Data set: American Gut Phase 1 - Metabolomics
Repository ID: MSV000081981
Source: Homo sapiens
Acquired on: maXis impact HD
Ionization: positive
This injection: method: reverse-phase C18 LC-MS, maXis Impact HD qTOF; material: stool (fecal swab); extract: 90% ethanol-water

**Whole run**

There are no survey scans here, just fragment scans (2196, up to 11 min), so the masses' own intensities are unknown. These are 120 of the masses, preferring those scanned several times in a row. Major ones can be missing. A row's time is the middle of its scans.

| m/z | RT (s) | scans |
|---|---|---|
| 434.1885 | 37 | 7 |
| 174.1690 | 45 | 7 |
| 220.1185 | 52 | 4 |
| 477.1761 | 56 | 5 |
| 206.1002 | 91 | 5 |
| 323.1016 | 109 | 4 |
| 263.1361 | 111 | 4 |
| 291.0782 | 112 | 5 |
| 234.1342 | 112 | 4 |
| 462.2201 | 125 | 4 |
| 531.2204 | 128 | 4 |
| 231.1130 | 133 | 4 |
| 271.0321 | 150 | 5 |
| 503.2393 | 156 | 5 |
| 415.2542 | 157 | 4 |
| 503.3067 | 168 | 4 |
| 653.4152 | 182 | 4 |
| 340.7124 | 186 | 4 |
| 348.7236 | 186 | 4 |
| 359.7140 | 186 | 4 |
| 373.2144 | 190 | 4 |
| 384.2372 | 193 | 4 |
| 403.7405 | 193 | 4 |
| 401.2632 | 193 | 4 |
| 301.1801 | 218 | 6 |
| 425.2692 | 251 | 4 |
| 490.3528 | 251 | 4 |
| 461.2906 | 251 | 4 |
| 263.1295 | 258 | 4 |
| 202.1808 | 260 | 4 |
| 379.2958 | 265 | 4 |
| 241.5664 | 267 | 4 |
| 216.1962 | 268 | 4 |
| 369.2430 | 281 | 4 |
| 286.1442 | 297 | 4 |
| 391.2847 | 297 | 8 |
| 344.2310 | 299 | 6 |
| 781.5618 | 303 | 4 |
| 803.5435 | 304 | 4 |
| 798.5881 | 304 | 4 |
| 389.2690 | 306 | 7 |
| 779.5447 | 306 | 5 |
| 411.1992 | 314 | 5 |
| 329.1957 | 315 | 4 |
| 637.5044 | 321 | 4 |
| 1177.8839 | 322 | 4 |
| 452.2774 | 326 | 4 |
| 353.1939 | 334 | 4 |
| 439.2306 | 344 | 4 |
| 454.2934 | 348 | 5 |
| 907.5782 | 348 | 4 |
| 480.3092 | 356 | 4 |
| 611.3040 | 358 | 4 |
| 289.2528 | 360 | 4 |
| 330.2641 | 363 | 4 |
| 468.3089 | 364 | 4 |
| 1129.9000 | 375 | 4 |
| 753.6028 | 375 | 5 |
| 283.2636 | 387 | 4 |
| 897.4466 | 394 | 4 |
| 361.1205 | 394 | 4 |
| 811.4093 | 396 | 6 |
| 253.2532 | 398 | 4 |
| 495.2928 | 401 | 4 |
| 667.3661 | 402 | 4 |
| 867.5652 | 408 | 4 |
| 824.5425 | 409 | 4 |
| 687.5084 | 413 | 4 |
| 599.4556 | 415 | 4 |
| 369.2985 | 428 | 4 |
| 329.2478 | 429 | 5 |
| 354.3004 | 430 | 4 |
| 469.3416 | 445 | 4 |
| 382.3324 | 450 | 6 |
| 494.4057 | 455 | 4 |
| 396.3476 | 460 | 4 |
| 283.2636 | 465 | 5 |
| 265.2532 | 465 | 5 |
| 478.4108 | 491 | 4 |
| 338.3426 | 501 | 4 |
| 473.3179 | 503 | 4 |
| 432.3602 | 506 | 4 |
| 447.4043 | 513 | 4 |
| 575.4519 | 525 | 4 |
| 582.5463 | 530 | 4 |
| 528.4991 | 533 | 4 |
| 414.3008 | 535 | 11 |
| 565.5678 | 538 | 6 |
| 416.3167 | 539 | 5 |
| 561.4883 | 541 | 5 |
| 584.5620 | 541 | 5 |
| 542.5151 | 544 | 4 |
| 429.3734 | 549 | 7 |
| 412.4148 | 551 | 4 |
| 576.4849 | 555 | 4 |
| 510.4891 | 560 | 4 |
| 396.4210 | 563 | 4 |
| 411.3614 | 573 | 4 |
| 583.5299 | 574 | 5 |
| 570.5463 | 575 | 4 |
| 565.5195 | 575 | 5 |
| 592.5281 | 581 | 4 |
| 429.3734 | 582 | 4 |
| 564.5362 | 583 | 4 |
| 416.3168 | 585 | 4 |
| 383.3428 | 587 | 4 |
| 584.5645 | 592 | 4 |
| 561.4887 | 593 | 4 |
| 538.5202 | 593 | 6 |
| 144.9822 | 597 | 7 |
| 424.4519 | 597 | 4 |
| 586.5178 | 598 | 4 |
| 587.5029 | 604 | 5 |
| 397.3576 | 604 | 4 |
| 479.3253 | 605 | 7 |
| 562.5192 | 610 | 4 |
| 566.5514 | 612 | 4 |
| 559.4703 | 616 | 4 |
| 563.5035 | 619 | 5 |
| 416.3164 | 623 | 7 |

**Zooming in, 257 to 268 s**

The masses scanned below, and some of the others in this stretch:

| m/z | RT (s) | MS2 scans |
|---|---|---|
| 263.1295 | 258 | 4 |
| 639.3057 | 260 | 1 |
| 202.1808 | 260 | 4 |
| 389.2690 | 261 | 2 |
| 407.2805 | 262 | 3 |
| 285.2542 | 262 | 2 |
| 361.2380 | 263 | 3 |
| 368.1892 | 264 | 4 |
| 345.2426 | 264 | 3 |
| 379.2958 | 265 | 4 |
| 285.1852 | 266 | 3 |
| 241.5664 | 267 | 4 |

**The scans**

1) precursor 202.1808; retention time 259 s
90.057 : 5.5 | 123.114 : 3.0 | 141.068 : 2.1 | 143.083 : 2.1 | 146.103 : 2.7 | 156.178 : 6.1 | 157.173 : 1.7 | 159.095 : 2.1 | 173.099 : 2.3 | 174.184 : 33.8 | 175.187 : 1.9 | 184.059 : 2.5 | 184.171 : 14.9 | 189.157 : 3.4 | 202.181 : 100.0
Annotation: Composition C11H24NO2+; not identified further. A better scan would help confirm this.

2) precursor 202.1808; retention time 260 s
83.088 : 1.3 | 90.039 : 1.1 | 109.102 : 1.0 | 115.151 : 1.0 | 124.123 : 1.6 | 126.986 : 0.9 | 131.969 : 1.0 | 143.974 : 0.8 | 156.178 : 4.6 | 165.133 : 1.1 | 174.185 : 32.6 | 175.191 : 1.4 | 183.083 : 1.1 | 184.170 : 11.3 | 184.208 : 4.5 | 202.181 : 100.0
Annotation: Ion C11H24NO2+, likely [M+H]+ of C11H23NO2; structure open. A better scan would help confirm this.
Peak formulas, by exact mass: m/z 202.181 precursor; m/z 184.170 C11H22NO+ (loss of H2O); m/z 174.185 C10H24NO+ (loss of CO)

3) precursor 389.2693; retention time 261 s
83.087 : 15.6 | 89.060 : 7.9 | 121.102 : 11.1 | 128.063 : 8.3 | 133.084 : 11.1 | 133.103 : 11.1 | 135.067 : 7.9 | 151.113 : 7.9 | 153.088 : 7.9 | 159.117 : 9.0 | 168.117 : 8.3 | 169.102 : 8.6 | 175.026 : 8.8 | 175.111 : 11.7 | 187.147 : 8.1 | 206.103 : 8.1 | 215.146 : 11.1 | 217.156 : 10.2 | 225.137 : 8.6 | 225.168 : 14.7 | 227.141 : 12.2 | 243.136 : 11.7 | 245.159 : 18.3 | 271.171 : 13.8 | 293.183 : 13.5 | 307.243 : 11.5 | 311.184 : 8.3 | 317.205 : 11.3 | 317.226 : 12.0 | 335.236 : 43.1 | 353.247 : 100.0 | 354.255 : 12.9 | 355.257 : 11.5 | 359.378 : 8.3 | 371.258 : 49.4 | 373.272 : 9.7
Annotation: Ion C24H37O4+, likely [M+H]+ of C24H36O4; structure open. Class: Steroids and steroid derivatives.
Peak formulas, by exact mass: m/z 371.258 C24H35O3+ (loss of H2O); m/z 354.255 C24H34O2+•; m/z 353.247 C24H33O2+ (loss of 2 H2O); m/z 317.226 C24H29+; m/z 307.243 C23H31+; m/z 271.171 C18H23O2+; m/z 175.111 C12H15O+; m/z 169.102 C13H13+; m/z 159.117 C12H15+; m/z 151.113 C10H15O+; m/z 121.102 C9H13+
Ranked candidates: 3,12-Diketocholanic acid, CC(CCC(=O)O)C1CCC2C3CCC4CC(=O)CCC4(C)C3CC(=O)C12C as [M+H]+, p=21%; 7-Ketodeoxycholic acid, CC(CCC(=O)O)C1CCC2C3C(=O)CC4CC(O)CCC4(C)C3CC(O)C12C as [M+H-H2O]+, p=5%; CC(CCC(=O)O)C1CCC2C3C(O)C(O)C4CC(O)CCC4(C)C3CC(O)C12C as [M+H-2H2O]+, p=4%; 3beta,7alpha,12alpha-Trihydroxychol-5-en-24-oic Acid, CC(CCC(=O)O)C1CCC2C3C(O)C=C4CC(O)CCC4(C)C3CC(O)C12C as [M+H-H2O]+, p=3%; something else, p=67%

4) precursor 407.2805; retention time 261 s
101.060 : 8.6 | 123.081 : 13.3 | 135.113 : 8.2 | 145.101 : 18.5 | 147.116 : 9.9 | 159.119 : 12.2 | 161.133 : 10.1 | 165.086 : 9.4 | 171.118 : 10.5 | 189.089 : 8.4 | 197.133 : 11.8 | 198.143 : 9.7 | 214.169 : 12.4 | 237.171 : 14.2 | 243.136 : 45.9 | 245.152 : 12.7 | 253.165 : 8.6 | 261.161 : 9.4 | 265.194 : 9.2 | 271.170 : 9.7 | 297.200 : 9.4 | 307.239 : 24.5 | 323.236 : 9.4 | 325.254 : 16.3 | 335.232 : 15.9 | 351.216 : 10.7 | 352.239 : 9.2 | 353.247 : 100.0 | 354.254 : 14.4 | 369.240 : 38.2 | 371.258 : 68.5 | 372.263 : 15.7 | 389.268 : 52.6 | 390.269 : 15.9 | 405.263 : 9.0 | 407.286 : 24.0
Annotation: Composition C24H39O5+; not identified further. A better scan would help confirm this.

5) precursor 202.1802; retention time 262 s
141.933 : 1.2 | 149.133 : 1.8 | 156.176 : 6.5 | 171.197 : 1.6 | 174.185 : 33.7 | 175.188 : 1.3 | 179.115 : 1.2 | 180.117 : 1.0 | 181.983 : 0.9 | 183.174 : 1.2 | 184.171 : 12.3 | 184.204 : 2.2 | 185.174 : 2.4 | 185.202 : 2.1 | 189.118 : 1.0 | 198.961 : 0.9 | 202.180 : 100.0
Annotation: Ion C11H24NO2+, likely [M+H]+ of C11H23NO2; structure open. A better scan would help confirm this.
Peak formulas, by exact mass: m/z 202.180 precursor; m/z 184.171 C11H22NO+ (loss of H2O); m/z 174.185 C10H24NO+ (loss of CO); m/z 156.176 C10H22N+ (loss of CH2O2); m/z 149.133 C11H17+ (loss of 2 H2O + NH3)

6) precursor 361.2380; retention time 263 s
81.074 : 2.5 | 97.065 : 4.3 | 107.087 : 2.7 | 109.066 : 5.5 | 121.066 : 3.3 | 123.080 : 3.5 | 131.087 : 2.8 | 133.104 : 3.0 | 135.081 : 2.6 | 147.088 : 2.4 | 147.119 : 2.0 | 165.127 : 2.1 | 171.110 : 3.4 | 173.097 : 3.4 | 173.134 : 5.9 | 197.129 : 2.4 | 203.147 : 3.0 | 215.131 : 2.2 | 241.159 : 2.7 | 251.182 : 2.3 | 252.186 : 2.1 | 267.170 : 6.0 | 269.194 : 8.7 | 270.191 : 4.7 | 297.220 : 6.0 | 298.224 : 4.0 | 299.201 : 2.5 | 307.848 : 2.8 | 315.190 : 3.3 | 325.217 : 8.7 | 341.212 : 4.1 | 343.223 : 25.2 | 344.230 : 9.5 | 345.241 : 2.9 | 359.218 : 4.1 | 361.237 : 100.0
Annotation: Composition C22H33O4+; not identified further. A better scan would help confirm this.

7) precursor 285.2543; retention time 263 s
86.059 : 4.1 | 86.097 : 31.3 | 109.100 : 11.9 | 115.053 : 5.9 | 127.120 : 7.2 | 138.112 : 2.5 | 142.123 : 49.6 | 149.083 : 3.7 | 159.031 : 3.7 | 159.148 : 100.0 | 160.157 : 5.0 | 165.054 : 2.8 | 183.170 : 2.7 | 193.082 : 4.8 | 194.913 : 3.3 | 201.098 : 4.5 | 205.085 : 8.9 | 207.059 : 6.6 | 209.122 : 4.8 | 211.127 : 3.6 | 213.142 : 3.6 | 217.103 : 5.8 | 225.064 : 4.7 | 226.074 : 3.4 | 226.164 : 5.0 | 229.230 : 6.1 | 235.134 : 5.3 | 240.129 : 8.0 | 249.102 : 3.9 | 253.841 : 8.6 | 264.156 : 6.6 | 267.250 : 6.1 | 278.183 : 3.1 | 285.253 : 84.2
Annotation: Best ion formula, uncertain: C16H33N2O2+.

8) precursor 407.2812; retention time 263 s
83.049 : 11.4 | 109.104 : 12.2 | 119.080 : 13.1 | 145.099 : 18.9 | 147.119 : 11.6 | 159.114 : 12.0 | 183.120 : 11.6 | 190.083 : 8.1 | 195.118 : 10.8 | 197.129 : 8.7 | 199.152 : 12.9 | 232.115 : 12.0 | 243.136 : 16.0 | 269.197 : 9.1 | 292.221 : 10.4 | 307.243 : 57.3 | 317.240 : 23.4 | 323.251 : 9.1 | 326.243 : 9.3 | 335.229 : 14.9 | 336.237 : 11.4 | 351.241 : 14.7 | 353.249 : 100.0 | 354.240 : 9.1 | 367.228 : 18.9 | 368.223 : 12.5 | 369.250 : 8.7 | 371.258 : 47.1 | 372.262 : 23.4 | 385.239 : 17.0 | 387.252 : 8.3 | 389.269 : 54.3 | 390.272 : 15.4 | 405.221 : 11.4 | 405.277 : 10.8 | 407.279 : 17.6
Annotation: Best ion formula, uncertain: C24H39O5+.

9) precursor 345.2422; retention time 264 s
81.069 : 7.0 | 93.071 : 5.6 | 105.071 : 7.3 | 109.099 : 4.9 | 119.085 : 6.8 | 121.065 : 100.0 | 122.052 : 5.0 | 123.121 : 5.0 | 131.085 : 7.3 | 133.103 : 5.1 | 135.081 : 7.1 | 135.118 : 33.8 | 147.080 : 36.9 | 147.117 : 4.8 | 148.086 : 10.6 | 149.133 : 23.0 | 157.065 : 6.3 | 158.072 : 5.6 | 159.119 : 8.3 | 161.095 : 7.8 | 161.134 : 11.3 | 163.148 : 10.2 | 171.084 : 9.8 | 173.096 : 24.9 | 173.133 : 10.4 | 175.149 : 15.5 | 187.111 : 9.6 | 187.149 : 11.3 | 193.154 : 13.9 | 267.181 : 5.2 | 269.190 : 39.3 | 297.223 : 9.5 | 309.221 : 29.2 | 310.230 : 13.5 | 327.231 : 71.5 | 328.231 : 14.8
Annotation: Composition C22H33O3+; not identified further. Class: Steroids and steroid derivatives.
Peak formulas, by exact mass: m/z 327.231 C22H31O2+ (loss of H2O); m/z 310.230 C22H30O+•; m/z 309.221 C22H29O+ (loss of 2 H2O); m/z 297.223 C21H29O+ (loss of CH4O2); m/z 269.190 C19H25O+ (loss of C3H8O2); m/z 187.149 C14H19+; m/z 175.149 C13H19+; m/z 173.133 C13H17+; m/z 173.096 C12H13O+; m/z 163.148 C12H19+; m/z 157.065 C11H9O+; m/z 149.133 C11H17+; m/z 147.117 C11H15+; m/z 147.080 C10H11O+; m/z 135.118 C10H15+; m/z 135.081 C9H11O+; m/z 121.065 C8H9O+; m/z 119.085 C9H11+; m/z 105.071 C8H9+; m/z 93.071 C7H9+

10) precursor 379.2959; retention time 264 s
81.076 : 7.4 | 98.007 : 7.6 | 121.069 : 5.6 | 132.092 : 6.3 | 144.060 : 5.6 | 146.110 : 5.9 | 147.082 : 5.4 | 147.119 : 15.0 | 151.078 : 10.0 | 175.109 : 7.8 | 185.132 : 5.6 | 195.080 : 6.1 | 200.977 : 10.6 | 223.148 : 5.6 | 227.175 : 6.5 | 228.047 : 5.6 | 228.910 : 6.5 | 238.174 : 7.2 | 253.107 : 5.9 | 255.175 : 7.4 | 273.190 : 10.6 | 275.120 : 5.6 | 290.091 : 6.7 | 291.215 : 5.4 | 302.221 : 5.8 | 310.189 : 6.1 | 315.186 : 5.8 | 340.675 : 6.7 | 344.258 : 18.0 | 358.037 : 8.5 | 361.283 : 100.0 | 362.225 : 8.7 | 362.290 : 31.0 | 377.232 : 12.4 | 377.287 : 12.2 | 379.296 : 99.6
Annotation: Best ion formula, uncertain: C22H39N2O3+. A better scan would help confirm this.

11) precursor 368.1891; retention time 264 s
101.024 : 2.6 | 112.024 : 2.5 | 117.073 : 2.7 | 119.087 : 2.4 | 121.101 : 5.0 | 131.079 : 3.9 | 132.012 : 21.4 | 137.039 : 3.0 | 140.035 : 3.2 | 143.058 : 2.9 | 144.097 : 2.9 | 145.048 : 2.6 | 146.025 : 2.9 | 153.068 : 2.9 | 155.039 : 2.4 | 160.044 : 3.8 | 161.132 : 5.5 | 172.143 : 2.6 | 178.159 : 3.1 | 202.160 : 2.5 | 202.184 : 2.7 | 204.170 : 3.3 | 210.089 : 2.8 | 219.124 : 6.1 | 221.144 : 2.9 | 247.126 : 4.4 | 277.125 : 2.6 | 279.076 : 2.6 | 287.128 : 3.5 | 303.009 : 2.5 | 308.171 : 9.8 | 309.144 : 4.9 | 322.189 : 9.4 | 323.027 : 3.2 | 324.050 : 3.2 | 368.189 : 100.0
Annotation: Composition C19H30NO4S+; not identified further. A better scan would help confirm this.

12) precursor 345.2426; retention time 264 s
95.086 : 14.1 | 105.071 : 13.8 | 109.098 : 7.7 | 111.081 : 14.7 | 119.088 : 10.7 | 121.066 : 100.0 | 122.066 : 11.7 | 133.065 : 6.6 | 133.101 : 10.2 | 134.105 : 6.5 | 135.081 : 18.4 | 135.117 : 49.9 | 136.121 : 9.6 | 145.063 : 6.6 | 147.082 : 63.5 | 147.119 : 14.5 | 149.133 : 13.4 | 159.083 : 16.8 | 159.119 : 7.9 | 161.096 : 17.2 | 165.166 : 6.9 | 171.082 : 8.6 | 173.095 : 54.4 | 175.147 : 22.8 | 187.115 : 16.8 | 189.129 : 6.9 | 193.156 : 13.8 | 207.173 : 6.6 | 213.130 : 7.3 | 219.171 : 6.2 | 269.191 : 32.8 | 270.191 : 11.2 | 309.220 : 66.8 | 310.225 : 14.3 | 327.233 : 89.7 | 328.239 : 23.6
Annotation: Ion C22H33O3+, likely [M+H]+ of C22H32O3; structure open. Class: Steroids and steroid derivatives.
Peak formulas, by exact mass: m/z 328.239 C22H32O2+•; m/z 327.233 C22H31O2+ (loss of H2O); m/z 269.191 C19H25O+ (loss of C3H8O2); m/z 171.082 C12H11O+; m/z 161.096 C11H13O+; m/z 149.133 C11H17+; m/z 147.082 C10H11O+; m/z 135.117 C10H15+; m/z 135.081 C9H11O+; m/z 133.101 C10H13+; m/z 133.065 C9H9O+; m/z 121.066 C8H9O+; m/z 111.081 C7H11O+; m/z 105.071 C8H9+; m/z 95.086 C7H11+
Ranked candidates for C22H32O3 [M+H]+: CC(C(O)O)C1CCC2C3CCC4=CC(=O)C=CC4(C)C3CCC12C, p=11%; CC(CO)C1CCC2C3C(O)CC4=CC(=O)C=CC4(C)C3CCC12C, p=4%; CC(CO)C1CC(O)C2C3CCC4=CC(=O)C=CC4(C)C3CCC12C, p=3%; something else, p=82%

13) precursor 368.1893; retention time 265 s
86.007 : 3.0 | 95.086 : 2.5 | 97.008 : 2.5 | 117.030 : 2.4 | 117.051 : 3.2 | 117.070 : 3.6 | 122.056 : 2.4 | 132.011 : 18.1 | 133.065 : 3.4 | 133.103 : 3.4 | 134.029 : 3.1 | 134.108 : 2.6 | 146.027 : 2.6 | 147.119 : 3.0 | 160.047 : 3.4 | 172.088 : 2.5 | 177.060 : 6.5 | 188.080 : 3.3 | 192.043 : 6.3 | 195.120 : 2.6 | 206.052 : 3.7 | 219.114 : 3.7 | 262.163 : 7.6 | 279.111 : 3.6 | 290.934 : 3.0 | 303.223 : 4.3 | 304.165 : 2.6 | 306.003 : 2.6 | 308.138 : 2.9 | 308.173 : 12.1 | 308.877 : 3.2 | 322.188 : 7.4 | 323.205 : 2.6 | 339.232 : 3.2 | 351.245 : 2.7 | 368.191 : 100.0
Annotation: Composition C19H30NO4S+; not identified further. A better scan would help confirm this.

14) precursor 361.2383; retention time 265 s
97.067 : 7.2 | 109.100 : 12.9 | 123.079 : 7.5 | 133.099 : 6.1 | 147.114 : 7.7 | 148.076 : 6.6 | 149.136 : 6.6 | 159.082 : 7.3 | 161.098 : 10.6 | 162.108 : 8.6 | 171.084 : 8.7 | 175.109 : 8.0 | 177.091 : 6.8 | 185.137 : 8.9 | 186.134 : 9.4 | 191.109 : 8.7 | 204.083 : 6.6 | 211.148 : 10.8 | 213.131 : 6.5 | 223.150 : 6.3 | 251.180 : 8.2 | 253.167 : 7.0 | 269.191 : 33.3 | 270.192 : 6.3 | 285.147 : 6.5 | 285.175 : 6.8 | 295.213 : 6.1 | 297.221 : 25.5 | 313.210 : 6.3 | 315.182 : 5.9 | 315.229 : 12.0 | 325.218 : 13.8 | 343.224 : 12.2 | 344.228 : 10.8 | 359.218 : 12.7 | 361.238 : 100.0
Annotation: Ion C22H33O4+, likely [M+H]+ of C22H32O4; structure open.

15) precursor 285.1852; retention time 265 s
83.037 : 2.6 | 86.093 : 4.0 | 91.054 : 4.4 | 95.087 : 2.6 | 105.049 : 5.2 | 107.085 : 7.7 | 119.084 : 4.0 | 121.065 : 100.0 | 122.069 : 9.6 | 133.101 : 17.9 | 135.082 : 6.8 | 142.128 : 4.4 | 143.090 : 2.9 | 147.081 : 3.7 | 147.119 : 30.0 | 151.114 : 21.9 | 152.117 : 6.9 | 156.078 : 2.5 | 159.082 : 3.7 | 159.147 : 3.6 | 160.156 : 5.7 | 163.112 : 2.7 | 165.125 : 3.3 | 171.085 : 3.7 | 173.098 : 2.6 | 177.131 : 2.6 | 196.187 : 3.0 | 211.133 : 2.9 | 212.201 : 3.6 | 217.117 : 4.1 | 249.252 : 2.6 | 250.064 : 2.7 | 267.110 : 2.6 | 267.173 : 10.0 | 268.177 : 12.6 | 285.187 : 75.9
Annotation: [M+H]+ of C19H24O2; best candidate, uncertain: Androsta-1,4-Dien-3,17-Dione, CC12C=CC(=O)C=C1CCC1C2CCC2(C)C(=O)CCC12. A better scan would help confirm this.
Peak formulas, by exact mass: m/z 285.187 precursor; m/z 133.101 C10H13+; m/z 121.065 C8H9O+; m/z 107.085 C8H11+; m/z 91.054 C7H7+
Ranked candidates: Androsta-1,4-Dien-3,17-Dione, CC12C=CC(=O)C=C1CCC1C2CCC2(C)C(=O)CCC12 as [M+H]+, p=54%; CC12C=CC(=O)C=C1CCC1C2CCC2(C)C(O)CCC12O as [M+H-H2O]+, p=8%; CC12CCC3C(CCC4=CC(=O)C=CC43C)C1CC(=O)C2 as [M+H]+, p=5%; something else, p=33%

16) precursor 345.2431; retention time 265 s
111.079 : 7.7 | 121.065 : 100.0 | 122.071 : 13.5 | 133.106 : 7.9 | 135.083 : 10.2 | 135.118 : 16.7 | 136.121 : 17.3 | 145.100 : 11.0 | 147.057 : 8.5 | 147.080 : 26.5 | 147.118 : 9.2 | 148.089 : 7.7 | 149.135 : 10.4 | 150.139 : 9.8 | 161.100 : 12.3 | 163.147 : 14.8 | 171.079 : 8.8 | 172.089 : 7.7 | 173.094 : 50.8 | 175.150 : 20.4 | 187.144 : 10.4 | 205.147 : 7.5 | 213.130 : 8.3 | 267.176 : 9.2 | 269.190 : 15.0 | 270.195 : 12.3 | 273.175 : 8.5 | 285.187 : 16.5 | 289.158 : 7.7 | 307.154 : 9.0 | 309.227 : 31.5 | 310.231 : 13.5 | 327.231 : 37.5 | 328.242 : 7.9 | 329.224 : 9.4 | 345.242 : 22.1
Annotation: Ion C22H33O3+, likely [M+H]+ of C22H32O3; structure open.
Peak formulas, by exact mass: m/z 345.242 precursor; m/z 327.231 C22H31O2+ (loss of H2O); m/z 285.187 C19H25O2+ (loss of C3H8O); m/z 269.190 C19H25O+ (loss of C3H8O2); m/z 267.176 C19H23O+; m/z 175.150 C13H19+; m/z 147.080 C10H11O+; m/z 121.065 C8H9O+
Ranked candidates for C22H32O3 [M+H]+: CC(CO)C1CC(O)C2C3CCC4=CC(=O)C=CC4(C)C3CCC12C, p=10%; CCCC1(O)CC2C3CCc4cc(OC)ccc4C3CCC2(C)C1O, p=9%; CC(CO)C1CCC2C3C(O)CC4=CC(=O)C=CC4(C)C3CCC12C, p=7%; CC(CO)C1C(O)CC2C3CCC4=CC(=O)C=CC4(C)C3CCC21C, p=6%; CC(CO)C1CCC2C3CCC4=CC(=O)C=CC4(C)C3C(O)CC12C, p=6%; something else, p=62%

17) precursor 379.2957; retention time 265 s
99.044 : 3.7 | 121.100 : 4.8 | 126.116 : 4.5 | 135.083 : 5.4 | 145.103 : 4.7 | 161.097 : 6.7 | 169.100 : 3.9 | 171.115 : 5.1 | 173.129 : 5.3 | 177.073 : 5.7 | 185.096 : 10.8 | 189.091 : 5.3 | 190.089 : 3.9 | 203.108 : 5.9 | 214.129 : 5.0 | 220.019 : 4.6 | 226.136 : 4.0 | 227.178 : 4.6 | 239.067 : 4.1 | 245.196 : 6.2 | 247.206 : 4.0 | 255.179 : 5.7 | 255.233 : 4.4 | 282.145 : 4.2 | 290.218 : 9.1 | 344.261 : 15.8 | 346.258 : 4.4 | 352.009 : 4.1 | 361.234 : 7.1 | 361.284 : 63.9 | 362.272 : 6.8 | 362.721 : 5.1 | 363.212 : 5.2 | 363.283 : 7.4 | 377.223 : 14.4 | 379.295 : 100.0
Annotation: Best ion formula, uncertain: C22H39N2O3+.
Peak formulas, by exact mass: m/z 379.295 precursor; m/z 362.272 C22H36NO3+ (loss of NH3); m/z 361.284 C22H37N2O2+ (loss of H2O); m/z 344.261 C22H34NO2+ (loss of H2O + NH3); m/z 255.233 C16H31O2+; m/z 247.206 C17H27O+; m/z 203.108 C13H15O2+; m/z 189.091 C12H13O2+; m/z 185.096 C13H13O+; m/z 173.129 C8H17N2O2+; m/z 161.097 C11H13O+; m/z 99.044 C5H7O2+

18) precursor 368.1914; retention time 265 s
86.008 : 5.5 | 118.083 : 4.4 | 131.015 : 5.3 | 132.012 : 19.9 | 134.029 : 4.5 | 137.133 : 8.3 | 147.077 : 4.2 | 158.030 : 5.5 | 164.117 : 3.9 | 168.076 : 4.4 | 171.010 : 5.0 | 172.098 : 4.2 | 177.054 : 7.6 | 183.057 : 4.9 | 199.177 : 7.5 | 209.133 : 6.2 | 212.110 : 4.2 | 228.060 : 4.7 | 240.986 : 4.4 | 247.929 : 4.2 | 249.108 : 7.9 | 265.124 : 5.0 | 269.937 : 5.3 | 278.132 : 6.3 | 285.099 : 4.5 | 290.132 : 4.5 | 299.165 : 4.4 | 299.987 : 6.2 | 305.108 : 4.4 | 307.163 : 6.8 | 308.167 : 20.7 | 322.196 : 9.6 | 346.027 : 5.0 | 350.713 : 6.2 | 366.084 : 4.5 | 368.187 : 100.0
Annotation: Small ions: 147.077 C5H11N2O3+, 137.133 C10H17+.

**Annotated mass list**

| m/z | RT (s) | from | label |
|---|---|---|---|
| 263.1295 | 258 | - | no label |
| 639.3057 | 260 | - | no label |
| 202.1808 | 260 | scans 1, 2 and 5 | probably C11H23NO2 [M+H]+ |
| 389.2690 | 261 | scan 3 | probably C24H36O4 [M+H]+ |
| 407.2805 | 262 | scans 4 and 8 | probably C24H39O5+ |
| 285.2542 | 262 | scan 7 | tentatively C16H33N2O2+ |
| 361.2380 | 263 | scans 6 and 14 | probably C22H32O4 [M+H]+ |
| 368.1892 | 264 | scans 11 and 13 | probably C19H30NO4S+ |
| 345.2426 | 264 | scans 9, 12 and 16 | probably C22H32O3 [M+H]+ |
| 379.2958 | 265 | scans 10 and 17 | tentatively C22H39N2O3+ |
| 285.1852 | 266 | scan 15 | tentatively Androsta-1,4-Dien-3,17-Dione, C19H24O2 [M+H]+ |
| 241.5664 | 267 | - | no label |